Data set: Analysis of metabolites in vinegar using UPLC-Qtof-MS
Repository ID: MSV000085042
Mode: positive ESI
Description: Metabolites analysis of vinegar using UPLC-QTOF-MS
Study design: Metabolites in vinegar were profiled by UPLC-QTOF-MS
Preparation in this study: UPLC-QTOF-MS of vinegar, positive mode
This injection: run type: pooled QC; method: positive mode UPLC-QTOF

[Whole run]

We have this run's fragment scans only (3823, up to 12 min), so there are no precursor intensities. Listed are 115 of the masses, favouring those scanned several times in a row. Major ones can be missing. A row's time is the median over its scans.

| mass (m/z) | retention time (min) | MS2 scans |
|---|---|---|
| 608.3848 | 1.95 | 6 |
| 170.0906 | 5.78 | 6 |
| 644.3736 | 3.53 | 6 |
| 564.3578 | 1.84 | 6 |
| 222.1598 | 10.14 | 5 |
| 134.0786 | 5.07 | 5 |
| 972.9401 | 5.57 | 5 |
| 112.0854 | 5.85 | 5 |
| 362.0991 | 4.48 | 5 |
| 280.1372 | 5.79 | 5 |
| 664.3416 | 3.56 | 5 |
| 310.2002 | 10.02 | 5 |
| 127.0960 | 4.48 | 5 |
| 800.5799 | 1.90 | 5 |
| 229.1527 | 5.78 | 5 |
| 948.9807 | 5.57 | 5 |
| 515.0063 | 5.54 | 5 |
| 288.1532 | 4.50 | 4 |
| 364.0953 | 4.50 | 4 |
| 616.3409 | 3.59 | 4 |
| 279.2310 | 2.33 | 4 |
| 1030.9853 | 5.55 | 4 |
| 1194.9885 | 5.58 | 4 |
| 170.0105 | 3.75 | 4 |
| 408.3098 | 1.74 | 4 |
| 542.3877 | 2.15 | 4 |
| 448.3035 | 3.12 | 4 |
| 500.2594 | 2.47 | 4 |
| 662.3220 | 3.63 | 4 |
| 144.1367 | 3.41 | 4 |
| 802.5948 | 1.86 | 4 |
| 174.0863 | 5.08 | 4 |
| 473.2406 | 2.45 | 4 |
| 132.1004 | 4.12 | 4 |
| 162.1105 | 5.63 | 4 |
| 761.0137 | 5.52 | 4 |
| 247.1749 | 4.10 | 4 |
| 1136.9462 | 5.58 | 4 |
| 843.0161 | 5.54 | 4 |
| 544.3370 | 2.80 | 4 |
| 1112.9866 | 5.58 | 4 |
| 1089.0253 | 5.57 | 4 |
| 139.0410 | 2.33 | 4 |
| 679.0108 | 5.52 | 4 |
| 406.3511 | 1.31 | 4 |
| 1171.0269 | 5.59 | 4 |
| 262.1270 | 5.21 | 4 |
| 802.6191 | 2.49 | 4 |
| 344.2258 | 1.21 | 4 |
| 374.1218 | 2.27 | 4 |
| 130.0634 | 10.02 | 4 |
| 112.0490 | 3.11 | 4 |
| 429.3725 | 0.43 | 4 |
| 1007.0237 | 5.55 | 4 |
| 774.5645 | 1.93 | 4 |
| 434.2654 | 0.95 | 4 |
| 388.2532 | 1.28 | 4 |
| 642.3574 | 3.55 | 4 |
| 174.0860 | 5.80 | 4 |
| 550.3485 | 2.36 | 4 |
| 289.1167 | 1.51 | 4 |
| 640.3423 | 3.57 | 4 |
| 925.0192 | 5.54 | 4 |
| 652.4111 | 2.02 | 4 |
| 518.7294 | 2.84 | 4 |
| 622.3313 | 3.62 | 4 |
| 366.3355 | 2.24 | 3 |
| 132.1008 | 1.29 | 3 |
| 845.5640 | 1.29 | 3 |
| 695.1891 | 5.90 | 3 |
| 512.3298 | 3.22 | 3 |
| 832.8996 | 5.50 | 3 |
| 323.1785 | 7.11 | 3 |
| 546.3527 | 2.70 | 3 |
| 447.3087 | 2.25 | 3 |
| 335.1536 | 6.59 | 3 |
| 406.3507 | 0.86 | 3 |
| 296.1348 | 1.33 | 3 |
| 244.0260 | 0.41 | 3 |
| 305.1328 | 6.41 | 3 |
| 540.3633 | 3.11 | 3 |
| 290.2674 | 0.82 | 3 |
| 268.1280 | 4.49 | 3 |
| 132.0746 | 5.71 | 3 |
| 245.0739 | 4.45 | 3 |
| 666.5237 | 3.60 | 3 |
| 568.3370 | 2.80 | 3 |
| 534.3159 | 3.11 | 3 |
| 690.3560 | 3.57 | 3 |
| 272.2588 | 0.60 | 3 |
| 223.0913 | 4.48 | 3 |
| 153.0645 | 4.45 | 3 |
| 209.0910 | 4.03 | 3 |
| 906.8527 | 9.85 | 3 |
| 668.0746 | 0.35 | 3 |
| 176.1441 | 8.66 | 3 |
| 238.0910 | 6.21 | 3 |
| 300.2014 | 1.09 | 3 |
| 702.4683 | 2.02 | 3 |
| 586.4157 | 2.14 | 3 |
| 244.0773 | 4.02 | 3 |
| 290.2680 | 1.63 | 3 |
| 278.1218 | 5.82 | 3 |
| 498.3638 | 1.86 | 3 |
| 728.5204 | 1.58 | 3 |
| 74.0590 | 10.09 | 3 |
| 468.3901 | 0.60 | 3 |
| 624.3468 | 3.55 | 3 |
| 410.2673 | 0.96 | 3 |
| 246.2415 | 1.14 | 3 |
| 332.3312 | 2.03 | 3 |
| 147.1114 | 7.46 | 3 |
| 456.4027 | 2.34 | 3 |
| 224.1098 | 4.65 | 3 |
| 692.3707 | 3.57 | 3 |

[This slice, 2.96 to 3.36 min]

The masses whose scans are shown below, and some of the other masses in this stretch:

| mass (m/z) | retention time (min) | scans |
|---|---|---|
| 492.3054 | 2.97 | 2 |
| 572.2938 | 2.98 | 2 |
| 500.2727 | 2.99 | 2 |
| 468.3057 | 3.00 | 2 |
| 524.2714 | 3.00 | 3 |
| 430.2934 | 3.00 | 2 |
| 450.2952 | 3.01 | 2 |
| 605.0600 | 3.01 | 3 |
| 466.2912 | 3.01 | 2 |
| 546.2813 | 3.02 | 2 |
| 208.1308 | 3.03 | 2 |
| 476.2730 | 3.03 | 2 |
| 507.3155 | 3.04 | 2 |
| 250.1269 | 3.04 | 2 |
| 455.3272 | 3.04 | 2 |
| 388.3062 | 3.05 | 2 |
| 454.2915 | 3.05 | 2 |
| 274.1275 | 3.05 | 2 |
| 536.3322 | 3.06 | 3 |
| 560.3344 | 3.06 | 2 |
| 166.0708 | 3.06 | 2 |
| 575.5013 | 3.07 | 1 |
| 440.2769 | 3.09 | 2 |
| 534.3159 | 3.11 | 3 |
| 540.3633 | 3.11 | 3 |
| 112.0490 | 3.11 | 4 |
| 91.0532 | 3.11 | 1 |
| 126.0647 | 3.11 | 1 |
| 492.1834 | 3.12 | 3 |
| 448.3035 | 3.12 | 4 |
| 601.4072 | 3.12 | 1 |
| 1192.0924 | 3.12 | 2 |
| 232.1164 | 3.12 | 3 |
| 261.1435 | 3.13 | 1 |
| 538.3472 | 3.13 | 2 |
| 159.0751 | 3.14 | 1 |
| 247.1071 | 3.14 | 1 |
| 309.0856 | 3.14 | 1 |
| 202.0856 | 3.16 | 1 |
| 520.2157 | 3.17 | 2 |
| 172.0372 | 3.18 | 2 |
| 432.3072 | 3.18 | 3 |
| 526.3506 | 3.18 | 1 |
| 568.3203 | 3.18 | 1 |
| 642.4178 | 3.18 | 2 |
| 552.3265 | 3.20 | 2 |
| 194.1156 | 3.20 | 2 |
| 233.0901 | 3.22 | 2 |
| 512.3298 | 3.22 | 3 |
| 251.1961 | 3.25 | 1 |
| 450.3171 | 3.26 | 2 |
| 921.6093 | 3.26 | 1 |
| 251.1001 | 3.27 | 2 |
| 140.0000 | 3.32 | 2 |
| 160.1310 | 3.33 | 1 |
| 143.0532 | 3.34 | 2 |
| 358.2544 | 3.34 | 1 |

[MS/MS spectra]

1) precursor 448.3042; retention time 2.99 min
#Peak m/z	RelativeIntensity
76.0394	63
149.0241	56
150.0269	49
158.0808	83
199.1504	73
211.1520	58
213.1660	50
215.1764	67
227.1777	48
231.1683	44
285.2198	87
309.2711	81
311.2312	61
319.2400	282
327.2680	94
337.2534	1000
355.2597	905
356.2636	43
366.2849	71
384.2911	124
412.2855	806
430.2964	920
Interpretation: Ion formula C26H42NO5+; adduct and structure open. Estimated probability 1.00. Likely class: Steroids and steroid derivatives.
Fragment ions:
  76.0394 C2H6NO2+
  149.0241 C8H5O3+
  158.0808 C7H12NO3+
  215.1764 C16H23+
  227.1777 C17H23+
  285.2198 C20H29O+
  319.2400 C24H31+
  327.2680 C23H35O+
  337.2534 C24H33O+
  355.2597 C24H35O2+
  384.2911 C25H38NO2+
  412.2855 C26H38NO3+
  430.2964 C26H40NO4+

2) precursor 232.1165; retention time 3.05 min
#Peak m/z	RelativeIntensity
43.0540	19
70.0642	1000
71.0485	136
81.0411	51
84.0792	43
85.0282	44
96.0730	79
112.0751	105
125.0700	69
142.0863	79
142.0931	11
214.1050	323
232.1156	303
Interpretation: Ion formula C10H18NO5+; adduct and structure open. Estimated probability 1.00.
Fragment ions:
  70.0642 C4H8N+
  71.0485 C4H7O+
  84.0792 C5H10N+
  85.0282 C4H5O2+
  112.0751 C6H10NO+
  142.0863 C7H12NO2+
  214.1050 C10H16NO4+
  232.1156 C10H18NO5+ precursor

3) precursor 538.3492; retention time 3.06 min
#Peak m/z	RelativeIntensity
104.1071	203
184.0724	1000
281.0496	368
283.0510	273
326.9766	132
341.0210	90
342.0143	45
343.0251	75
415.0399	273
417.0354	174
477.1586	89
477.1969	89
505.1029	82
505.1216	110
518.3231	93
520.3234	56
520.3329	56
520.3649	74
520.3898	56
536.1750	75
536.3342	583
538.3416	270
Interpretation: Tentative composition C26H53NO8P+.

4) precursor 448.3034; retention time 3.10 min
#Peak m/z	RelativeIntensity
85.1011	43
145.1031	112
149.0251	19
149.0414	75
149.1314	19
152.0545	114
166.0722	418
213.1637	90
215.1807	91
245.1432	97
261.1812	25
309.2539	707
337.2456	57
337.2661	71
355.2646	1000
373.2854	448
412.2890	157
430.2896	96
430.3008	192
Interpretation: Ion formula C26H42NO5+; adduct and structure open. Estimated probability 0.97. Likely class: Steroids and steroid derivatives.
Fragment ions:
  85.1011 C6H13+
  152.0545 C4H10NO5+
  213.1637 C16H21+
  309.2539 C23H33+
  355.2646 C24H35O2+
  430.2896 C26H40NO4+

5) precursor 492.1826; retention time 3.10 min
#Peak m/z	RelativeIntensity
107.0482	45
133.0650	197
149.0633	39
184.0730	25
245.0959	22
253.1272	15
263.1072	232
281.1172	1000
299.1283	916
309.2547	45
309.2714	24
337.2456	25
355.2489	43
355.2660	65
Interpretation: Ion formula C24H30NO10+; adduct and structure open. Estimated probability 1.00. Likely class: Lignan glycosides.
Fragment ions:
  107.0482 C7H7O+
  133.0650 C9H9O+
  263.1072 C18H15O2+
  281.1172 C18H17O3+

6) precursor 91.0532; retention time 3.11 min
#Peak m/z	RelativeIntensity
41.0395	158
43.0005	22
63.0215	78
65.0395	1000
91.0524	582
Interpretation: Ion formula C7H7+; adduct and structure open. Estimated probability 0.99.
Fragment ions:
  41.0395 C3H5+
  63.0215 C5H3+
  65.0395 C5H5+
  91.0524 C7H7+ precursor

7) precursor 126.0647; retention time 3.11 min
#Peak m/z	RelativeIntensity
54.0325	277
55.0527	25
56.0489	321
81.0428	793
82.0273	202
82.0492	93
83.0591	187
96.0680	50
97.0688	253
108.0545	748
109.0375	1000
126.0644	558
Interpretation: Level 2: 5-methylcytosine | C5H7N3O | [M+H]+ | Cc1cnc(=O)[nH]c1N. (Organoheterocyclic compounds > Diazines).
Fragment ions:
  54.0325 C3H4N+
  56.0489 C3H6N+
  81.0428 C4H5N2+
  82.0273 C4H4NO+
  83.0591 C4H7N2+
  108.0545 C5H6N3+
  109.0375 C5H5N2O+
  126.0644 C5H8N3O+ precursor

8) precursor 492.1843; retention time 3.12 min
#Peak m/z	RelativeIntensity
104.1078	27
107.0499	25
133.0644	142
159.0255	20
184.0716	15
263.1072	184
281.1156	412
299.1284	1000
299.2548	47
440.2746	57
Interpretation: Ion formula C24H30NO10+; adduct and structure open. Estimated probability 1.00. Likely class: Lignan glycosides.
Fragment ions:
  133.0644 C9H9O+
  263.1072 C18H15O2+
  281.1156 C18H17O3+

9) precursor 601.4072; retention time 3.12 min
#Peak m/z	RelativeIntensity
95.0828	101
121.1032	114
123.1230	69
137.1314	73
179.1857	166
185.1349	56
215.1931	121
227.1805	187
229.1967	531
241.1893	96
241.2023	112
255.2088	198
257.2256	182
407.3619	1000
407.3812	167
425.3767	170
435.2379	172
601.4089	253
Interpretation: Tentative composition C36H57O7+. Estimated probability 0.59.
Fragment ions:
  137.1314 C10H17+
  227.1805 C17H23+
  255.2088 C19H27+
  257.2256 C19H29+
  407.3619 C30H47+
  407.3812 C27H51O2+
  425.3767 C30H49O+
  435.2379 C24H35O7+
  601.4089 C36H57O7+ precursor

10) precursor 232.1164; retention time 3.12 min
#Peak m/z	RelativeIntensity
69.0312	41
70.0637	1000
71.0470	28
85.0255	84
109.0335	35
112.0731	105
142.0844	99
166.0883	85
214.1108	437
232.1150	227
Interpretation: Ion formula C10H18NO5+; adduct and structure open. Estimated probability 1.00.
Fragment ions:
  69.0312 C4H5O+
  70.0637 C4H8N+
  142.0844 C7H12NO2+
  232.1150 C10H18NO5+ precursor

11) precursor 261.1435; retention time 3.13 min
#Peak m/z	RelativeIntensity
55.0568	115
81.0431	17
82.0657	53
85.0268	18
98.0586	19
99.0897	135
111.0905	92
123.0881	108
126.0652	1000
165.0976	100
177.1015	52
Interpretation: Ranked ion formulas (unconfirmed): C11H21N2O5+, score 0.26. Neutral losses: C6H10O5 to 99.0897. Fragments with one fitting formula: 99.0897 C5H11N2+, 82.0657 C5H8N+.

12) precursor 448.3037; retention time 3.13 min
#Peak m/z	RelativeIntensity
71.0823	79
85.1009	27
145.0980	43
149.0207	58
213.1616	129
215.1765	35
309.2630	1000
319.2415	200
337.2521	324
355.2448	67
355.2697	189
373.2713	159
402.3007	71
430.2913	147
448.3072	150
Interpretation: Ion formula C26H42NO5+; adduct and structure open. This scan alone may not settle the call. Estimated probability 0.95.
Fragment ions:
  149.0207 C8H5O3+
  213.1616 C16H21+
  319.2415 C24H31+
  337.2521 C24H33O+
  355.2448 C20H35O5+
  373.2713 C24H37O3+
  402.3007 C25H40NO3+
  430.2913 C26H40NO4+
  448.3072 C26H42NO5+ precursor

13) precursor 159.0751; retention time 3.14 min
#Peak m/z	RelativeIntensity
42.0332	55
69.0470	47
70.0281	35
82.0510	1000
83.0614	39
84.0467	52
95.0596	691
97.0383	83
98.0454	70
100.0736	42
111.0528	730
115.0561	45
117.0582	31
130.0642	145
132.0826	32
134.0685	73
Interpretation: Tentatively 1-(1H-imidazol-4-yl)propane-1,2,3-triol, OCC(O)C(O)c1c[nH]cn1 (C6H10N2O3, [M+H]+). Estimated probability 0.65. Likely class: Azoles.
Fragment ions:
  42.0332 C2H4N+
  95.0596 C5H7N2+
  97.0383 C4H5N2O+
  100.0736 C5H10NO+
  111.0528 C5H7N2O+
Chance of each structure for C6H10N2O3 [M+H]+:
  1-(1H-imidazol-4-yl)propane-1,2,3-triol, OCC(O)C(O)c1c[nH]cn1, p=0.65
  1-(1H-imidazol-2-yl)propane-1,2,3-triol, OCC(O)C(O)c1ncc[nH]1, p=0.03
  other, p=0.32

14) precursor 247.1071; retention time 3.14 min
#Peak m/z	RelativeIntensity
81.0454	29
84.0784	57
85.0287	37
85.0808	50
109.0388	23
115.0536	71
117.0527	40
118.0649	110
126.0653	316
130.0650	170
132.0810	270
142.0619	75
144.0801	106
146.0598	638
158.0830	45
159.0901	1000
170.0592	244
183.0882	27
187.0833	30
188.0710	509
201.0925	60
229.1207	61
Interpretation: [M+H]+, C13H14N2O3, CC(O)=NC(Cc1c[nH]c2ccccc12)C(=O)O, N-Acetyltryptophan [level 2]. Belongs to Carboxylic acids and derivatives.
Fragment ions:
  118.0649 C8H8N+ (piece *c1c[nH]c2ccccc12)
  130.0650 C9H8N+ indolylmethyl (quinolinium)
  132.0810 C9H10N+ (piece *Cc1c[nH]c2ccccc12)
  144.0801 C10H10N+
  146.0598 C9H8NO+
  159.0901 C10H11N2+ tryptophan immonium
  170.0592 C11H8NO+
  187.0833 C11H11N2O+
  188.0710 C11H10NO2+ (piece *C(Cc1c[nH]c2ccccc12)C(=O)O)

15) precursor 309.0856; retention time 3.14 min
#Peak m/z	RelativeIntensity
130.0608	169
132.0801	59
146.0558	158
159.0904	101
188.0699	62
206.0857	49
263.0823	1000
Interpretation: Ranked ion formulas (unconfirmed): C17H13N2O4+, score 0.83; C14H17N2O4S+, score 0.11. Top candidate: [M+H]+ of C17H12N2O4. Under C17H13N2O4+: assigned ions: 263.0823 C16H11N2O2+, 188.0699 C11H10NO2+. Neutral losses: CH2O2 to 263.0823.

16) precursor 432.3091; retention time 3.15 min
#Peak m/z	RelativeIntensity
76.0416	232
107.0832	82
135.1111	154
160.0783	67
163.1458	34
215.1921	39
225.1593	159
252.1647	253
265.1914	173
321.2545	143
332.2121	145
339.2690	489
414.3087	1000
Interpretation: Tentative composition C26H42NO4+. Some main peaks are unassigned, so the spectrum may be mixed.

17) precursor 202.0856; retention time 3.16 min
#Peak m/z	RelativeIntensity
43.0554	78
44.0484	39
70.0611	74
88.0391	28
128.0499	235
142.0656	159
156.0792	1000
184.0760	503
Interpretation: Level 4: C12H11NO2 | [M+H]+.
Fragment ions:
  43.0554 C3H7+
  128.0499 C9H6N+
  142.0656 C10H8N+
  156.0792 C11H10N+
  184.0760 C12H10NO+

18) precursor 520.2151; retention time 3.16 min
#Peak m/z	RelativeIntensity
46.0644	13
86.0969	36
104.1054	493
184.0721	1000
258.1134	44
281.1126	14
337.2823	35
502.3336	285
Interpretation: Ranked ion formulas (unconfirmed): C26H34NO10+, score 0.11. Fragments with one fitting formula: 104.1054 C5H14NO+.

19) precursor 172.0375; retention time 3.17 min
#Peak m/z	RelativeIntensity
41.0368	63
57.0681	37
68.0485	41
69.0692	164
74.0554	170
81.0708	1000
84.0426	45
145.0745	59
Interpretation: No confident match or formula.

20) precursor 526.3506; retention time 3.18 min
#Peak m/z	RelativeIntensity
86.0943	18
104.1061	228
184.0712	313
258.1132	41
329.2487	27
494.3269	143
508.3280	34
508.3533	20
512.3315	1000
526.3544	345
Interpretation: Ranked ion formulas (unconfirmed): C32H48NO5+, score 0.32. Neutral losses: CH4O to 494.3269. Fragments with one fitting formula: 104.1061 C5H14NO+.

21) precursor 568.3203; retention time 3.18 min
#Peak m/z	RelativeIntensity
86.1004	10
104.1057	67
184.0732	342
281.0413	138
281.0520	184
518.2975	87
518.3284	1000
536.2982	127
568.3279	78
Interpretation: Ranked ion formulas (unconfirmed): C26H51NO10P+, score 0.13. Neutral losses: CH4O to 536.2982. Fragments with one fitting formula: 104.1057 C5H14NO+.

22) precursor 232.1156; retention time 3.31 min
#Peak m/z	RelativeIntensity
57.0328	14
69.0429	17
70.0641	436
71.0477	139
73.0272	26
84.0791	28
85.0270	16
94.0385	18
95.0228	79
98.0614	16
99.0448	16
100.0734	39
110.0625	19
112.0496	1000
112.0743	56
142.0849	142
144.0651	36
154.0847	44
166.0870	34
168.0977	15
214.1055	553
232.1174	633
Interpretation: Ion formula C10H18NO5+; adduct and structure open. This scan alone may not settle the call. Estimated probability 0.96.
Fragment ions:
  70.0641 C4H8N+
  71.0477 C4H7O+
  112.0743 C6H10NO+
  142.0849 C7H12NO2+
  154.0847 C8H12NO2+
  214.1055 C10H16NO4+
  232.1174 C10H18NO5+ precursor

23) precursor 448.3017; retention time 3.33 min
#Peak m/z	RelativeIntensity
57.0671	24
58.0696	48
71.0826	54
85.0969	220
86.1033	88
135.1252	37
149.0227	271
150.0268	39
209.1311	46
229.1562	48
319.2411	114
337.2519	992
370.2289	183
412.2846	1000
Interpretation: Ion formula C26H42NO5+; adduct and structure open. Estimated probability 0.98.
Fragment ions:
  149.0227 C8H5O3+
  209.1311 C16H17+
  229.1562 C16H21O+
  319.2411 C24H31+
  337.2519 C24H33O+
  412.2846 C26H38NO3+
Chance of each structure for C26H43NO6 [M+H-H2O]+:
  glycocholic acid, CC(CCC(=O)NCC(=O)O)C1CCC2C3C(O)CC4CC(O)CCC4(C)C3CC(O)C12C, p=0.20
  other, p=0.80

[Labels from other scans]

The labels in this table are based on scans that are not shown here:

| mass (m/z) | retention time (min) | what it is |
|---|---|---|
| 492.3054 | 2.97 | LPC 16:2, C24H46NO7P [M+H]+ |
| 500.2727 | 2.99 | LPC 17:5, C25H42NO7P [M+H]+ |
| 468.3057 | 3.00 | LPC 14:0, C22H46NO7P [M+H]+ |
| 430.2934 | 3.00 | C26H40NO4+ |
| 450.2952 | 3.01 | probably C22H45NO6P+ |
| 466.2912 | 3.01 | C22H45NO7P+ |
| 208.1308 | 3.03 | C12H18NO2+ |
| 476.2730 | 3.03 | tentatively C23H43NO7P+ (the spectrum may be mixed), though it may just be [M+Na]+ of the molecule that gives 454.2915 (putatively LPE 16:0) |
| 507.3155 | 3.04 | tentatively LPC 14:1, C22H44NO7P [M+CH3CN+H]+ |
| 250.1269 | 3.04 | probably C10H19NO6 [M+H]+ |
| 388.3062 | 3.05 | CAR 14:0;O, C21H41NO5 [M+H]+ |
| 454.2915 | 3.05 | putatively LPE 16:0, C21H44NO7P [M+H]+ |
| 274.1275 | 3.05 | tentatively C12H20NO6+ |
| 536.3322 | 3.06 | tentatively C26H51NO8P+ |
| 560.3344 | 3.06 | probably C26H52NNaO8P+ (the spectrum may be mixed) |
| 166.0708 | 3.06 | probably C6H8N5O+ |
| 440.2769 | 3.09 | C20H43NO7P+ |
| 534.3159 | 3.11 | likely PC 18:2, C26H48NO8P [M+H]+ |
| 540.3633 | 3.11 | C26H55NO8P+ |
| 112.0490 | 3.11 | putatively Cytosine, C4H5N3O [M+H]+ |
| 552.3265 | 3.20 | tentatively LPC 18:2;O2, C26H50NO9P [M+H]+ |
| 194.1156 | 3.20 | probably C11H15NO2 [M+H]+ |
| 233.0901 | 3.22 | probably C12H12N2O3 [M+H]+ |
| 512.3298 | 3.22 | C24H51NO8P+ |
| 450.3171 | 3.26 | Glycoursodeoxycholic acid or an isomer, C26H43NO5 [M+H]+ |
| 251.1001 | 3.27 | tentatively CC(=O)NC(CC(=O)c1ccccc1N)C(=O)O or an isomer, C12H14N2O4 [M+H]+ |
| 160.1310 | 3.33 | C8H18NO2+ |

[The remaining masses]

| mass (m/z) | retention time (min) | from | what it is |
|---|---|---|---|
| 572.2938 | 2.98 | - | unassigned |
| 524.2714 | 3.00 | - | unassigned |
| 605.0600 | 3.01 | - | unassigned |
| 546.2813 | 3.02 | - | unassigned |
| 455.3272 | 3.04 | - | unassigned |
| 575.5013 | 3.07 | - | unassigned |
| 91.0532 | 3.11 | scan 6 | C7H7+ |
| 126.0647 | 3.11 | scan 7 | putatively 5-methylcytosine, C5H7N3O [M+H]+ |
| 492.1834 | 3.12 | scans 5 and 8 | C24H30NO10+ |
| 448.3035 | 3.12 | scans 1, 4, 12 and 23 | C26H42NO5+ |
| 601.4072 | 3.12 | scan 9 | tentatively C36H57O7+ |
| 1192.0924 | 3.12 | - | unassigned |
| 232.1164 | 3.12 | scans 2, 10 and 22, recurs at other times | C10H18NO5+ (perhaps background, or a peak's tail) |
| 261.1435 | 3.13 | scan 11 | unassigned |
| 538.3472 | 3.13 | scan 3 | tentatively C26H53NO8P+ |
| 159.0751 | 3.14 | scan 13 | tentatively 1-(1H-imidazol-4-yl)propane-1,2,3-triol, C6H10N2O3 [M+H]+ |
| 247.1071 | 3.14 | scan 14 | putatively N-Acetyltryptophan, C13H14N2O3 [M+H]+ |
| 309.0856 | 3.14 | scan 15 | unassigned |
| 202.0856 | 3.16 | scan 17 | probably C12H11NO2 [M+H]+ |
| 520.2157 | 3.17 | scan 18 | unassigned |
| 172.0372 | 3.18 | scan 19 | unassigned |
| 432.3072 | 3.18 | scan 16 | tentatively C26H42NO4+ (the spectrum may be mixed) |
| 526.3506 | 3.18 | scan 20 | unassigned |
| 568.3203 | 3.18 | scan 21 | unassigned |
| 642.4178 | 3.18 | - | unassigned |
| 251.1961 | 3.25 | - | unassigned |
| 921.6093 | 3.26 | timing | probably [2M+Na]+ of the molecule that gives 450.3171 (Glycoursodeoxycholic acid or an isomer) |
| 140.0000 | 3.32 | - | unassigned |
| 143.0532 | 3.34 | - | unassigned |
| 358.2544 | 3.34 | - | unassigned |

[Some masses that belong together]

- At 3.26 min, 2 masses probably come from one molecule, Glycoursodeoxycholic acid or an isomer (C26H43NO5): 450.3171 [M+H]+ and 921.6093 [2M+Na]+.